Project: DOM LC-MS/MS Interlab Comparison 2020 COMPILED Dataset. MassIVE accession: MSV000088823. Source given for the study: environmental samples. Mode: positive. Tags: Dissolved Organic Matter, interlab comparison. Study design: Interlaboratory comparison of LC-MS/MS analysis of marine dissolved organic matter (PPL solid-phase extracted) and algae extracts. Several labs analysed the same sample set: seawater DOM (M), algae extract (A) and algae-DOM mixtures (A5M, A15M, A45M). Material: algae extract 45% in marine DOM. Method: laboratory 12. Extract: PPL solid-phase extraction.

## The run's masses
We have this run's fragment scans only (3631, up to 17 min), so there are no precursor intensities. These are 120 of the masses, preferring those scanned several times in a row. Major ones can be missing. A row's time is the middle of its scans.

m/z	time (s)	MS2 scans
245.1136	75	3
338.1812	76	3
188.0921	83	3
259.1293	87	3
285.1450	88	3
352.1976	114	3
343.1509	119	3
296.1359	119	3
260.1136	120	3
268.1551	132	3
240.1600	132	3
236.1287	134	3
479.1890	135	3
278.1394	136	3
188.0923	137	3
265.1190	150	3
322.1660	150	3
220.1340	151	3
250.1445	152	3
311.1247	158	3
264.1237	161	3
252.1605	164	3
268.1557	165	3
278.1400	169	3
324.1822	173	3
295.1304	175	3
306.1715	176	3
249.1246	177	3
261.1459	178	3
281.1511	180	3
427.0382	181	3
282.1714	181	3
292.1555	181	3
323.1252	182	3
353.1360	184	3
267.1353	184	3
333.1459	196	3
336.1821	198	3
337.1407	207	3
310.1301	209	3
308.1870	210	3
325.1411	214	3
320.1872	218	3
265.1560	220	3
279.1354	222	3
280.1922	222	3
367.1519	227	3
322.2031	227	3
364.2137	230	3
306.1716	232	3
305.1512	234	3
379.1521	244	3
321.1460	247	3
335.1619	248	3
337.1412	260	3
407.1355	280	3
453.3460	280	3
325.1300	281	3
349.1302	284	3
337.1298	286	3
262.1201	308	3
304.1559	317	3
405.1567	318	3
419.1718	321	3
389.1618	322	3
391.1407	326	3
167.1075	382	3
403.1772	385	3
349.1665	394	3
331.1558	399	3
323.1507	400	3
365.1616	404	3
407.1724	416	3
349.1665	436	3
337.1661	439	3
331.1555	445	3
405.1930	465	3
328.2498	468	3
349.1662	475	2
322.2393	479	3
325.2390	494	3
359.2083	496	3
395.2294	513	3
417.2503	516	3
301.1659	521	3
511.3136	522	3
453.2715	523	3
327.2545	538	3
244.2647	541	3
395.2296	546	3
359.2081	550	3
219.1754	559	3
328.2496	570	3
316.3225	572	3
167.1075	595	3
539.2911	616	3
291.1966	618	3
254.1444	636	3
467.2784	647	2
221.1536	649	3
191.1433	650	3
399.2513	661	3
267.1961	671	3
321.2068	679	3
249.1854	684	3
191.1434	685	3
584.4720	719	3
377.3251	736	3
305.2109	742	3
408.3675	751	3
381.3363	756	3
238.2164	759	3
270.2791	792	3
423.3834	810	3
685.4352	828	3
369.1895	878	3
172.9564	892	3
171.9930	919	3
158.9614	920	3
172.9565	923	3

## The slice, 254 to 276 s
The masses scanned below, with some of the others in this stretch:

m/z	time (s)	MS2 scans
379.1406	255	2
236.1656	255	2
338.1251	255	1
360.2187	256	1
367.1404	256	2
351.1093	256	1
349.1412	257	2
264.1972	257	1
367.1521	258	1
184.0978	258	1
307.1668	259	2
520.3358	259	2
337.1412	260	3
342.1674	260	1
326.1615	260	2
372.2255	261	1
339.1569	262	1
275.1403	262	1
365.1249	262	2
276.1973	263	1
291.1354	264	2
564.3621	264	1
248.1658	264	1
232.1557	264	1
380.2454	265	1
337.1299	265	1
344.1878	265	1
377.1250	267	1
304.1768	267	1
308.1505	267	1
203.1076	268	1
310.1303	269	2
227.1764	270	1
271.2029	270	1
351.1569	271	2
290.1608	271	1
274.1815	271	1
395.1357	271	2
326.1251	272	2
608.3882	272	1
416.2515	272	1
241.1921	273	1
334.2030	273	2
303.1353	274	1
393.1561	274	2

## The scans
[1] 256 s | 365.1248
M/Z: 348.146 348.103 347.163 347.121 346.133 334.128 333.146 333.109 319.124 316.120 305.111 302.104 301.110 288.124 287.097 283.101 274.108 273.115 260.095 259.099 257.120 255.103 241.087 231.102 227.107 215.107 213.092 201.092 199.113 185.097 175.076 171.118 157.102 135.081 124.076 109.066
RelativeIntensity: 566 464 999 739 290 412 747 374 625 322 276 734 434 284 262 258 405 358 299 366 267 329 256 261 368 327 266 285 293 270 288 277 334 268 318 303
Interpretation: Ion C18H21O8+, likely [M+H]+ of C18H20O8; structure open.

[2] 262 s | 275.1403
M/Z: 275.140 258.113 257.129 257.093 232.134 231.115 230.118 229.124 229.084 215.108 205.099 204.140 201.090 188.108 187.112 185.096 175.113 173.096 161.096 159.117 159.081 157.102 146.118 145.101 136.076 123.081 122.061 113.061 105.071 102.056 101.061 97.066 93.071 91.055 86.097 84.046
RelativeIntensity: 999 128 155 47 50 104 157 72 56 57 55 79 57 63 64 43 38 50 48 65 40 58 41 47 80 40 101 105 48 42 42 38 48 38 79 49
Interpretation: Ion formula probably C15H19N2O3+. (p = 0.82).
Peaks: 84.046: C4H6NO+ loss of C11H13NO2 | 86.097: C5H12N+ loss of C10H7NO3 | 91.055: C7H7+ loss of C8H12N2O3 | 93.071: C7H9+ loss of C8H10N2O3 | 97.066: C6H9O+ loss of C9H10N2O2 | 101.061: C5H9O2+ loss of C10H10N2O | 102.056: C4H8NO2+ loss of C11H11NO | 105.071: C8H9+ loss of C7H10N2O3 | 113.061: C6H9O2+ loss of C9H10N2O | 122.061: C7H8NO+ loss of C8H11NO2 | 136.076: C8H10NO+ loss of C7H9NO2 | 145.101: C11H13+ loss of C4H6N2O3 | 157.102: C12H13+ loss of C3H6N2O3 | 159.081: C11H11O+ loss of C4H8N2O2 | 159.117: C12H15+ loss of C3H4N2O3 | 161.096: C11H13O+ loss of C4H6N2O2 | 173.096: C12H13O+ loss of C3H6N2O2 | 175.113: C12H15O+ loss of C3H4N2O2 | 185.096: C13H13O+ loss of C2H6N2O2 | 187.112: C13H15O+ loss of C2H4N2O2 | 188.108: C12H14NO+ loss of C3H5NO2 | 204.140: C13H18NO+ loss of C2HNO2 | 205.099: C11H13N2O2+ loss of C4H6O | 215.108: C14H15O2+ loss of CH4N2O | 230.118: C14H16NO2+ loss of CH3NO | 231.115: C13H15N2O2+ loss of C2H4O | 232.134: C14H18NO2+ loss of HNCO | 257.129: C15H17N2O2+ loss of H2O | 258.113: C15H16NO3+ loss of NH3 | 275.140: precursor

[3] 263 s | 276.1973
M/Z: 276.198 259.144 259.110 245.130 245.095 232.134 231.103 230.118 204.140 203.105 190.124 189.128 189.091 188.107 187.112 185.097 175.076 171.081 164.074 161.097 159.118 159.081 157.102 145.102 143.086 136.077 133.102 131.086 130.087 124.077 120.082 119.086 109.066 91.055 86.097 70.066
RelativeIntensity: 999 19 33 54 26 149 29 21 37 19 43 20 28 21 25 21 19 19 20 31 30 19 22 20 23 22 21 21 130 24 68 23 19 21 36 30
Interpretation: Ion formula C17H26NO2+; adduct and structure open. (p = 0.99).
Peaks: 70.066: C4H8N+ | 86.097: C5H12N+ loss of C12H14O2 | 91.055: C7H7+ loss of C10H19NO2 | 109.066: C7H9O+ loss of C10H17NO | 119.086: C9H11+ loss of C8H15NO2 | 120.082: C8H10N+ loss of C9H16O2 | 124.077: C7H10NO+ loss of C10H16O | 130.087: C6H12NO2+ loss of C11H14 | 131.086: C10H11+ loss of C7H15NO2 | 136.077: C8H10NO+ loss of C9H16O | 143.086: C11H11+ loss of C6H15NO2 | 145.102: C11H13+ loss of C6H13NO2 | 157.102: C12H13+ loss of C5H13NO2 | 159.081: C11H11O+ loss of C6H15NO | 159.118: C12H15+ loss of C5H11NO2 | 161.097: C11H13O+ loss of C6H13NO | 175.076: C11H11O2+ loss of C6H15N | 187.112: C13H15O+ loss of C4H11NO | 189.091: C12H13O2+ loss of C5H13N | 189.128: C13H17O+ loss of C4H9NO | 190.124: C12H16NO+ loss of C5H10O | 204.140: C13H18NO+ loss of C4H8O | 232.134: C14H18NO2+ loss of C3H8 | 276.198: precursor

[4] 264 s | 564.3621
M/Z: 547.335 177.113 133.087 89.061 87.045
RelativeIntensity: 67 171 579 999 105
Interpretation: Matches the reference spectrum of dodecaethylene glycol. Formula C24H50O13, ion [M+NH4]+, structure OCCOCCOCCOCCOCCOCCOCCOCCOCCOCCOCCOCCO. Compound class: Organic oxygen compounds > Organooxygen compounds.
Peaks: 87.045: C4H7O2+ | 89.061: C4H9O2+ | 177.113: C8H17O4+ | 547.335: C24H51O13+ loss of NH3

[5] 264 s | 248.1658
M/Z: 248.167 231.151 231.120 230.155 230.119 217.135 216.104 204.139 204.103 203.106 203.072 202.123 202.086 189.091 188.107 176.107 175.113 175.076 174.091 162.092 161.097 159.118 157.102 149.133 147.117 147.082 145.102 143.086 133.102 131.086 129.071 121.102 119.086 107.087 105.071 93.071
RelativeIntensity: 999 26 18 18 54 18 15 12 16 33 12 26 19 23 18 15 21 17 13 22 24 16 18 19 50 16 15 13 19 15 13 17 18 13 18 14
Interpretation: Ion formula C15H22NO2+; adduct and structure open. (p = 0.93).
Peaks: 93.071: C7H9+ loss of C8H13NO2 | 105.071: C8H9+ loss of C7H13NO2 | 107.087: C8H11+ loss of C7H11NO2 | 119.086: C9H11+ loss of C6H11NO2 | 129.071: C10H9+ loss of C5H13NO2 | 131.086: C10H11+ loss of C5H11NO2 | 143.086: C11H11+ loss of C4H11NO2 | 145.102: C11H13+ loss of C4H9NO2 | 147.082: C10H11O+ loss of C5H11NO | 147.117: C11H15+ loss of C4H7NO2 | 149.133: C11H17+ loss of C4H5NO2 | 157.102: C12H13+ loss of C3H9NO2 | 159.118: C12H15+ loss of C3H7NO2 | 161.097: C11H13O+ loss of C4H9NO | 162.092: C10H12NO+ loss of C5H10O | 175.076: C11H11O2+ loss of C4H11N | 175.113: C12H15O+ loss of C3H7NO | 176.107: C11H14NO+ loss of C4H8O | 202.123: C13H16NO+ loss of C2H6O | 204.103: C12H14NO2+ loss of C3H8 | 204.139: C13H18NO+ loss of C2H4O | 230.155: C15H20NO+ loss of H2O | 248.167: precursor

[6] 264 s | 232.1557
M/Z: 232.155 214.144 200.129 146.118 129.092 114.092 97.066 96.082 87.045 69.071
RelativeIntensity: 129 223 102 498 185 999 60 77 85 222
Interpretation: Ion formula C11H22NO4+; adduct and structure open. (p = 1.00). Class: Fatty Acyls.
Peaks: 69.071: C5H9+ loss of C6H13NO4 | 87.045: C4H7O2+ loss of C7H15NO2 | 96.082: C6H10N+ loss of C5H12O4 | 97.066: C6H9O+ loss of C5H13NO3 | 114.092: C6H12NO+ loss of C5H10O3 | 129.092: C7H13O2+ loss of C4H9NO2 | 146.118: C7H16NO2+ loss of C4H6O2 | 200.129: C10H18NO3+ loss of CH4O | 214.144: C11H20NO3+ loss of H2O | 232.155: precursor

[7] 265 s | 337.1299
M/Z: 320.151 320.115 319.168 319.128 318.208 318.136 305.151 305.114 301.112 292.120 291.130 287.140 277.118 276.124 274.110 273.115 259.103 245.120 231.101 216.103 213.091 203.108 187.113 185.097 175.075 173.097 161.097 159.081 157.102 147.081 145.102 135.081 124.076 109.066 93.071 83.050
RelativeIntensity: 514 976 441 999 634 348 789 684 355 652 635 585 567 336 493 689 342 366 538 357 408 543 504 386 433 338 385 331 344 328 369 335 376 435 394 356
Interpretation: Ion formula probably C17H21O7+.

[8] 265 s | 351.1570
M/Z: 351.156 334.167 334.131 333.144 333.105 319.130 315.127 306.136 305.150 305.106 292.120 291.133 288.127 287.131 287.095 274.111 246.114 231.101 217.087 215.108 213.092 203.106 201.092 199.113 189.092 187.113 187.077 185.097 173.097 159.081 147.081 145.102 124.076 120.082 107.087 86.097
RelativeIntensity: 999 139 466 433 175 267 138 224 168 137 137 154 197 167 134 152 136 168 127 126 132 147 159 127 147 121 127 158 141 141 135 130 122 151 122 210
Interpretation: Ion formula C17H23N2O6+; adduct and structure open. A better scan would help confirm this. (p = 0.93).
Peaks: 86.097: C5H12N+ | 107.087: C8H11+ | 120.082: C8H10N+ | 124.076: C7H10NO+ | 145.102: C11H13+ | 147.081: C10H11O+ | 159.081: C11H11O+ loss of C6H12N2O5 | 173.097: C12H13O+ loss of C5H10N2O5 | 185.097: C13H13O+ loss of C4H10N2O5 | 187.077: C12H11O2+ loss of C5H12N2O4 | 187.113: C13H15O+ loss of C4H8N2O5 | 189.092: C12H13O2+ loss of C5H10N2O4 | 199.113: C14H15O+ loss of C3H8N2O5 | 201.092: C13H13O2+ loss of C4H10N2O4 | 213.092: C14H13O2+ loss of C3H10N2O4 | 215.108: C14H15O2+ loss of C3H8N2O4 | 217.087: C13H13O3+ loss of C4H10N2O3 | 246.114: C14H16NO3+ loss of C3H7NO3 | 292.120: C15H18NO5+ loss of C2H5NO | 305.150: C16H21N2O4+ loss of CH2O2 | 306.136: C16H20NO5+ loss of CH3NO | 319.130: C16H19N2O5+ loss of CH4O | 334.131: C17H20NO6+ loss of NH3 | 351.156: precursor

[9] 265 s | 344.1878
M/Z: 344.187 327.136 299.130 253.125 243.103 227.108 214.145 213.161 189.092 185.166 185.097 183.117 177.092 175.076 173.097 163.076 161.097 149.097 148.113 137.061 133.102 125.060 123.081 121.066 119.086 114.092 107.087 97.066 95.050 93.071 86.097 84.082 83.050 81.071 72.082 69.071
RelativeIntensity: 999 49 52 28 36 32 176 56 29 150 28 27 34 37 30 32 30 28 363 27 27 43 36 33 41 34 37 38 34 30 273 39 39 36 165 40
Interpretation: Ion formula C20H26NO4+; adduct and structure open. (p = 0.92).
Peaks: 69.071: C5H9+ | 72.082: C4H10N+ | 81.071: C6H9+ | 83.050: C5H7O+ | 84.082: C5H10N+ | 86.097: C5H12N+ | 93.071: C7H9+ | 95.050: C6H7O+ | 97.066: C6H9O+ | 107.087: C8H11+ | 114.092: C6H12NO+ | 119.086: C9H11+ | 121.066: C8H9O+ | 125.060: C7H9O2+ | 137.061: C8H9O2+ | 148.113: C10H14N+ loss of C10H12O4 | 149.097: C10H13O+ loss of C10H13NO3 | 161.097: C11H13O+ loss of C9H13NO3 | 163.076: C10H11O2+ loss of C10H15NO2 | 173.097: C12H13O+ loss of C8H13NO3 | 175.076: C11H11O2+ loss of C9H15NO2 | 177.092: C11H13O2+ loss of C9H13NO2 | 183.117: C14H15+ loss of C6H11NO4 | 185.097: C13H13O+ loss of C7H13NO3 | 189.092: C12H13O2+ loss of C8H13NO2 | 214.145: C11H20NO3+ loss of C9H6O | 227.108: C15H15O2+ loss of C5H11NO2 | 243.103: C15H15O3+ loss of C5H11NO | 253.125: C17H17O2+ loss of C3H9NO2 | 299.130: C18H19O4+ loss of C2H7N | 344.187: precursor

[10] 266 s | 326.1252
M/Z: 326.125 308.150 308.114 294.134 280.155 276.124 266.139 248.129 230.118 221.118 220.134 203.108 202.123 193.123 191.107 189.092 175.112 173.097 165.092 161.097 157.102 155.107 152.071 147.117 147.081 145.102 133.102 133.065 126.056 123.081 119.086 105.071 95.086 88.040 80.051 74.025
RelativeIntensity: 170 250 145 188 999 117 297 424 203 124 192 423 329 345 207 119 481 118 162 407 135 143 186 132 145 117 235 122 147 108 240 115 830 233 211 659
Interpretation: Ion formula probably C15H20NO7+. (p = 0.75).
Peaks: 74.025: C2H4NO2+ | 80.051: C5H6N+ | 88.040: C3H6NO2+ | 95.086: C7H11+ | 105.071: C8H9+ | 119.086: C9H11+ | 126.056: C6H8NO2+ | 133.065: C9H9O+ loss of C6H11NO6 | 145.102: C11H13+ loss of C4H7NO7 | 147.081: C10H11O+ loss of C5H9NO6 | 147.117: C11H15+ loss of C4H5NO7 | 152.071: C8H10NO2+ loss of C7H10O5 | 155.107: C9H15O2+ loss of C6H5NO5 | 157.102: C12H13+ loss of C3H7NO7 | 161.097: C11H13O+ loss of C4H7NO6 | 165.092: C10H13O2+ loss of C5H7NO5 | 173.097: C12H13O+ loss of C3H7NO6 | 175.112: C12H15O+ loss of C3H5NO6 | 189.092: C12H13O2+ loss of C3H7NO5 | 191.107: C12H15O2+ loss of C3H5NO5 | 193.123: C12H17O2+ loss of C3H3NO5 | 202.123: C13H16NO+ loss of C2H4O6 | 203.108: C13H15O2+ loss of C2H5NO5 | 220.134: C13H18NO2+ loss of C2H2O5 | 221.118: C13H17O3+ loss of C2H3NO4 | 230.118: C14H16NO2+ loss of CH4O5 | 248.129: C14H18NO3+ loss of CH2O4 | 308.114: C15H18NO6+ loss of H2O | 326.125: precursor

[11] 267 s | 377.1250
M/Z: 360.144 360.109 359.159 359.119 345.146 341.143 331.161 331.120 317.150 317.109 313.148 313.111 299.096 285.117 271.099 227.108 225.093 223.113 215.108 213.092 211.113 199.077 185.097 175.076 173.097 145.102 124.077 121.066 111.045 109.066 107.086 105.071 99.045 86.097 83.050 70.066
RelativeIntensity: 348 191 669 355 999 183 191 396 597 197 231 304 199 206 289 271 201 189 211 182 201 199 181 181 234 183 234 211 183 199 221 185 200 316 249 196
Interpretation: Precursor loses CH2O2 to 331.120. By mass alone: 145.102 C11H13+, 124.077 C7H10NO+, 121.066 C8H9O+, 111.045 C6H7O2+, 109.066 C7H9O+, 107.086 C8H11+, 105.071 C8H9+, 99.045 C5H7O2+, 86.097 C5H12N+, 83.050 C5H7O+, 70.066 C4H8N+. Commonly read as 86.097 (leucine or isoleucine immonium), 70.066 (proline immonium), though other structures fit.

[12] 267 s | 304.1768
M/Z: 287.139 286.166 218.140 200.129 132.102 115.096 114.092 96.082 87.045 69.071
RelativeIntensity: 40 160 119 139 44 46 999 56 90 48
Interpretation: Ion C14H26NO6+, likely [M+H]+ of C14H25NO6; structure open. (p = 0.95).
Peaks: 69.071: C5H9+ | 87.045: C4H7O2+ | 96.082: C6H10N+ | 114.092: C6H12NO+ loss of C8H14O5 | 132.102: C6H14NO2+ loss of C8H12O4 | 200.129: C10H18NO3+ loss of C4H8O3 | 218.140: C10H20NO4+ loss of C4H6O2 | 286.166: C14H24NO5+ loss of H2O

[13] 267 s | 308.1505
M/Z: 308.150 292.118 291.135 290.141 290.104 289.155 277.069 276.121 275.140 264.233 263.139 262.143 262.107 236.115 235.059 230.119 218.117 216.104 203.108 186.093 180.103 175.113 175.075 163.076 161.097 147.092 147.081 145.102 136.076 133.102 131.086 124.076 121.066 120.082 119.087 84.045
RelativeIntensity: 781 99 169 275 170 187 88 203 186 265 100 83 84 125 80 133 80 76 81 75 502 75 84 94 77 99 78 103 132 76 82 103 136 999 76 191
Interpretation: Ion C16H22NO5+, likely [M+H]+ of C16H21NO5; structure open. (p = 0.95). Class: Carboxylic acids and derivatives.
Peaks: 84.045: C4H6NO+ | 119.087: C9H11+ loss of C7H11NO5 | 120.082: C8H10N+ loss of C8H12O5 | 121.066: C8H9O+ loss of C8H13NO4 | 124.076: C7H10NO+ loss of C9H12O4 | 131.086: C10H11+ loss of C6H11NO5 | 136.076: C8H10NO+ loss of C8H12O4 | 145.102: C11H13+ loss of C5H9NO5 | 147.081: C10H11O+ loss of C6H11NO4 | 161.097: C11H13O+ loss of C5H9NO4 | 163.076: C10H11O2+ loss of C6H11NO3 | 175.113: C12H15O+ loss of C4H7NO4 | 180.103: C10H14NO2+ loss of C6H8O3 | 186.093: C12H12NO+ loss of C4H10O4 | 203.108: C13H15O2+ loss of C3H7NO3 | 216.104: C13H14NO2+ loss of C3H8O3 | 230.119: C14H16NO2+ loss of C2H6O3 | 290.141: C16H20NO4+ loss of H2O | 292.118: C15H18NO5+ loss of CH4 | 308.150: precursor

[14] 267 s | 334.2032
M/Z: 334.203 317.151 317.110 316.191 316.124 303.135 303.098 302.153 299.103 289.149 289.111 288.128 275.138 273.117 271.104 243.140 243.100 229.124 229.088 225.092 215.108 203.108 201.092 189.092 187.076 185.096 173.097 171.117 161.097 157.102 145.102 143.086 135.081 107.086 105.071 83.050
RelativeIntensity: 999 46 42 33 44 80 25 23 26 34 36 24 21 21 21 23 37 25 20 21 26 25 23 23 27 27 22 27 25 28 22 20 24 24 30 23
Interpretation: Ion formula C19H28NO4+; adduct and structure open. (p = 0.90).
Peaks: 83.050: C5H7O+ | 105.071: C8H9+ | 107.086: C8H11+ | 143.086: C11H11+ loss of C8H17NO4 | 145.102: C11H13+ loss of C8H15NO4 | 157.102: C12H13+ loss of C7H15NO4 | 161.097: C11H13O+ loss of C8H15NO3 | 171.117: C13H15+ loss of C6H13NO4 | 173.097: C12H13O+ loss of C7H15NO3 | 185.096: C13H13O+ loss of C6H15NO3 | 187.076: C12H11O2+ loss of C7H17NO2 | 189.092: C12H13O2+ loss of C7H15NO2 | 201.092: C13H13O2+ loss of C6H15NO2 | 203.108: C13H15O2+ loss of C6H13NO2 | 215.108: C14H15O2+ loss of C5H13NO2 | 229.124: C15H17O2+ loss of C4H11NO2 | 243.140: C16H19O2+ loss of C3H9NO2 | 302.153: C18H22O4+• | 316.191: C19H26NO3+ loss of H2O | 334.203: precursor

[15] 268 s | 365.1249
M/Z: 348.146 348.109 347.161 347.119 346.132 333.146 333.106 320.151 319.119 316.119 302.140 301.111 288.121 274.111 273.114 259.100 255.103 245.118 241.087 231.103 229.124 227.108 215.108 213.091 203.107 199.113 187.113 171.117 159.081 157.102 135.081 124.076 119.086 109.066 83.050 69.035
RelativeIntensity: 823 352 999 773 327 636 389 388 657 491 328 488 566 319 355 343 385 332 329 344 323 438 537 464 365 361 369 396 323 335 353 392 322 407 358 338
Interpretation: Ion C18H21O8+, likely [M+H]+ of C18H20O8; structure open. (p = 0.83).
Peaks: 69.035: C4H5O+ | 83.050: C5H7O+ | 109.066: C7H9O+ | 119.086: C9H11+ | 157.102: C12H13+ | 159.081: C11H11O+ | 171.117: C13H15+ loss of C5H6O8 | 187.113: C13H15O+ loss of C5H6O7 | 199.113: C14H15O+ loss of C4H6O7 | 203.107: C13H15O2+ loss of C5H6O6 | 213.091: C14H13O2+ loss of C4H8O6 | 215.108: C14H15O2+ loss of C4H6O6 | 227.108: C15H15O2+ loss of C3H6O6 | 229.124: C15H17O2+ loss of C3H4O6 | 231.103: C14H15O3+ loss of C4H6O5 | 241.087: C15H13O3+ loss of C3H8O5 | 245.118: C15H17O3+ loss of C3H4O5 | 255.103: C16H15O3+ loss of C2H6O5 | 273.114: C16H17O4+ loss of C2H4O4 | 301.111: C17H17O5+ loss of CH2O2 + H2O | 319.119: C17H19O6+ loss of CH2O2

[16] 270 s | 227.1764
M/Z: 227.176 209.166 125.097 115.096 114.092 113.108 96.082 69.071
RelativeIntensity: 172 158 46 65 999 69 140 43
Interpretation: Ion formula C12H23N2O2+; adduct and structure open. (p = 0.98).
Peaks: 69.071: C5H9+ loss of C7H14N2O2 | 96.082: C6H10N+ loss of C6H13NO2 | 113.108: C6H13N2+ loss of C6H10O2 | 114.092: C6H12NO+ loss of C6H11NO | 125.097: C8H13O+ loss of C4H10N2O | 209.166: C12H21N2O+ loss of H2O | 227.176: precursor

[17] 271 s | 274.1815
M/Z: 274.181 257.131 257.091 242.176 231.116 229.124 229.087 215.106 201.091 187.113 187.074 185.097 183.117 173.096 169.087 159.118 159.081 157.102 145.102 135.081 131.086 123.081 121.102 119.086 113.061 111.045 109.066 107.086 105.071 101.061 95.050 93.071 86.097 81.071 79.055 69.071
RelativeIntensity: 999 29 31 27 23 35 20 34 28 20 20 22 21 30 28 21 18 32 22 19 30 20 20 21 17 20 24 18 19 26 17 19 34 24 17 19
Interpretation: Ion formula C17H24NO2+; adduct and structure open. (p = 0.99).
Peaks: 69.071: C5H9+ | 79.055: C6H7+ loss of C11H17NO2 | 81.071: C6H9+ loss of C11H15NO2 | 86.097: C5H12N+ loss of C12H12O2 | 93.071: C7H9+ loss of C10H15NO2 | 95.050: C6H7O+ loss of C11H17NO | 101.061: C5H9O2+ loss of C12H15N | 105.071: C8H9+ loss of C9H15NO2 | 107.086: C8H11+ loss of C9H13NO2 | 109.066: C7H9O+ loss of C10H15NO | 111.045: C6H7O2+ loss of C11H17N | 113.061: C6H9O2+ loss of C11H15N | 119.086: C9H11+ loss of C8H13NO2 | 131.086: C10H11+ loss of C7H13NO2 | 145.102: C11H13+ loss of C6H11NO2 | 157.102: C12H13+ loss of C5H11NO2 | 159.081: C11H11O+ loss of C6H13NO | 159.118: C12H15+ loss of C5H9NO2 | 173.096: C12H13O+ loss of C5H11NO | 183.117: C14H15+ loss of C3H9NO2 | 185.097: C13H13O+ loss of C4H11NO | 187.113: C13H15O+ loss of C4H9NO | 229.124: C15H17O2+ loss of C2H7N | 274.181: precursor

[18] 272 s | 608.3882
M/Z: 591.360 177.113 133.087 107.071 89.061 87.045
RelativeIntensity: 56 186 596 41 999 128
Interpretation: [M+NH4]+ of C26H54O14. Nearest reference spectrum HO-PEG13-OH, O(CCOCCOCCOCCOCCOCCO)CCOCCOCCOCCOCCOCCOCCO; the fit is partial, so an isomer is as likely.
Peaks: 87.045: C4H7O2+ | 89.061: C4H9O2+ | 177.113: C8H17O4+

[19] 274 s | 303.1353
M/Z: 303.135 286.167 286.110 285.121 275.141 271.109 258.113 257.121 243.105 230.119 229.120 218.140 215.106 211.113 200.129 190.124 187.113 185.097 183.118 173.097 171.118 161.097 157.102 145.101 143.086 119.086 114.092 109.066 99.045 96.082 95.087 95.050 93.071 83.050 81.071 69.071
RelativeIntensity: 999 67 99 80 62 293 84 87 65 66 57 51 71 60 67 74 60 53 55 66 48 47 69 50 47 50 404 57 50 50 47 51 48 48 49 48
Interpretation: Ion formula probably C16H19N2O4+. (p = 0.72).
Peaks: 69.071: C5H9+ | 81.071: C6H9+ | 83.050: C5H7O+ | 93.071: C7H9+ | 95.050: C6H7O+ | 95.087: C7H11+ | 96.082: C6H10N+ | 99.045: C5H7O2+ | 109.066: C7H9O+ loss of C9H10N2O3 | 114.092: C6H12NO+ loss of C10H7NO3 | 119.086: C9H11+ loss of C7H8N2O4 | 143.086: C11H11+ loss of C5H8N2O4 | 145.101: C11H13+ loss of C5H6N2O4 | 157.102: C12H13+ loss of C4H6N2O4 | 161.097: C11H13O+ loss of C5H6N2O3 | 171.118: C13H15+ loss of C3H4N2O4 | 173.097: C12H13O+ loss of C4H6N2O3 | 183.118: C14H15+ loss of C2H4N2O4 | 185.097: C13H13O+ loss of C3H6N2O3 | 187.113: C13H15O+ loss of C3H4N2O3 | 190.124: C12H16NO+ loss of C4H3NO3 | 211.113: C15H15O+ loss of CH4N2O3 | 230.119: C14H16NO2+ loss of C2H3NO2 | 258.113: C15H16NO3+ loss of CH3NO | 271.109: C15H15N2O3+ loss of CH4O | 275.141: C15H19N2O3+ loss of CO | 286.110: C16H16NO4+ loss of NH3 | 303.135: precursor

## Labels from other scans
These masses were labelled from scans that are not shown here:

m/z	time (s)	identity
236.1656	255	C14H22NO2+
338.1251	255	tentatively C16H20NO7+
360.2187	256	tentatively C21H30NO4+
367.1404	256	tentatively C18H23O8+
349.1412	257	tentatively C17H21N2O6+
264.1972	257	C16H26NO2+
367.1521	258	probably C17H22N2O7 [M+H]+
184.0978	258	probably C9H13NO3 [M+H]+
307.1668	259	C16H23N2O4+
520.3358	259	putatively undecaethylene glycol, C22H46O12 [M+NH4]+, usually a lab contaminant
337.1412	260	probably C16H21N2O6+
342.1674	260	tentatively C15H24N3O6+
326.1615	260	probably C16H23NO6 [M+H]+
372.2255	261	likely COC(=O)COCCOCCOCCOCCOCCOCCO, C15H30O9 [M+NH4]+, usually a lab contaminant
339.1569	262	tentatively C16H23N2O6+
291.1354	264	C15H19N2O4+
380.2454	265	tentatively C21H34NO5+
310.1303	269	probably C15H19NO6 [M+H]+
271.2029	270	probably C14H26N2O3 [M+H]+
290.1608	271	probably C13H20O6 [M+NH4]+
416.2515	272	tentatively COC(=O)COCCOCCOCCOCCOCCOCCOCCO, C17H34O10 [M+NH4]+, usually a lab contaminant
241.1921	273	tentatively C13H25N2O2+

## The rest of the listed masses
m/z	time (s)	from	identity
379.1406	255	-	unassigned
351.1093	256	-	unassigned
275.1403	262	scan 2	tentatively C15H19N2O3+
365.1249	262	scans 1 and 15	probably C18H20O8 [M+H]+
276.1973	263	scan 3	C17H26NO2+
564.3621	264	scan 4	putatively dodecaethylene glycol, C24H50O13 [M+NH4]+, usually a lab contaminant
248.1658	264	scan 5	C15H22NO2+
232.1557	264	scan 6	C11H22NO4+
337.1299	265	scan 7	tentatively C17H21O7+
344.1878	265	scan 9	C20H26NO4+
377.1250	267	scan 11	unassigned
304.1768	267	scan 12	probably C14H25NO6 [M+H]+
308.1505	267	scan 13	probably C16H21NO5 [M+H]+
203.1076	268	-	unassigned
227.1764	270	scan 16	C12H23N2O2+
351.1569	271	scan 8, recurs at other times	probably C17H23N2O6+ (perhaps background, or a peak's tail)
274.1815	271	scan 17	C17H24NO2+
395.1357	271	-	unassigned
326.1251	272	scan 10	tentatively C15H20NO7+
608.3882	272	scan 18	tentatively HO-PEG13-OH or an isomer, C26H54O14 [M+NH4]+, usually a lab contaminant
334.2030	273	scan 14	C19H28NO4+
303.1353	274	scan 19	tentatively C16H19N2O4+
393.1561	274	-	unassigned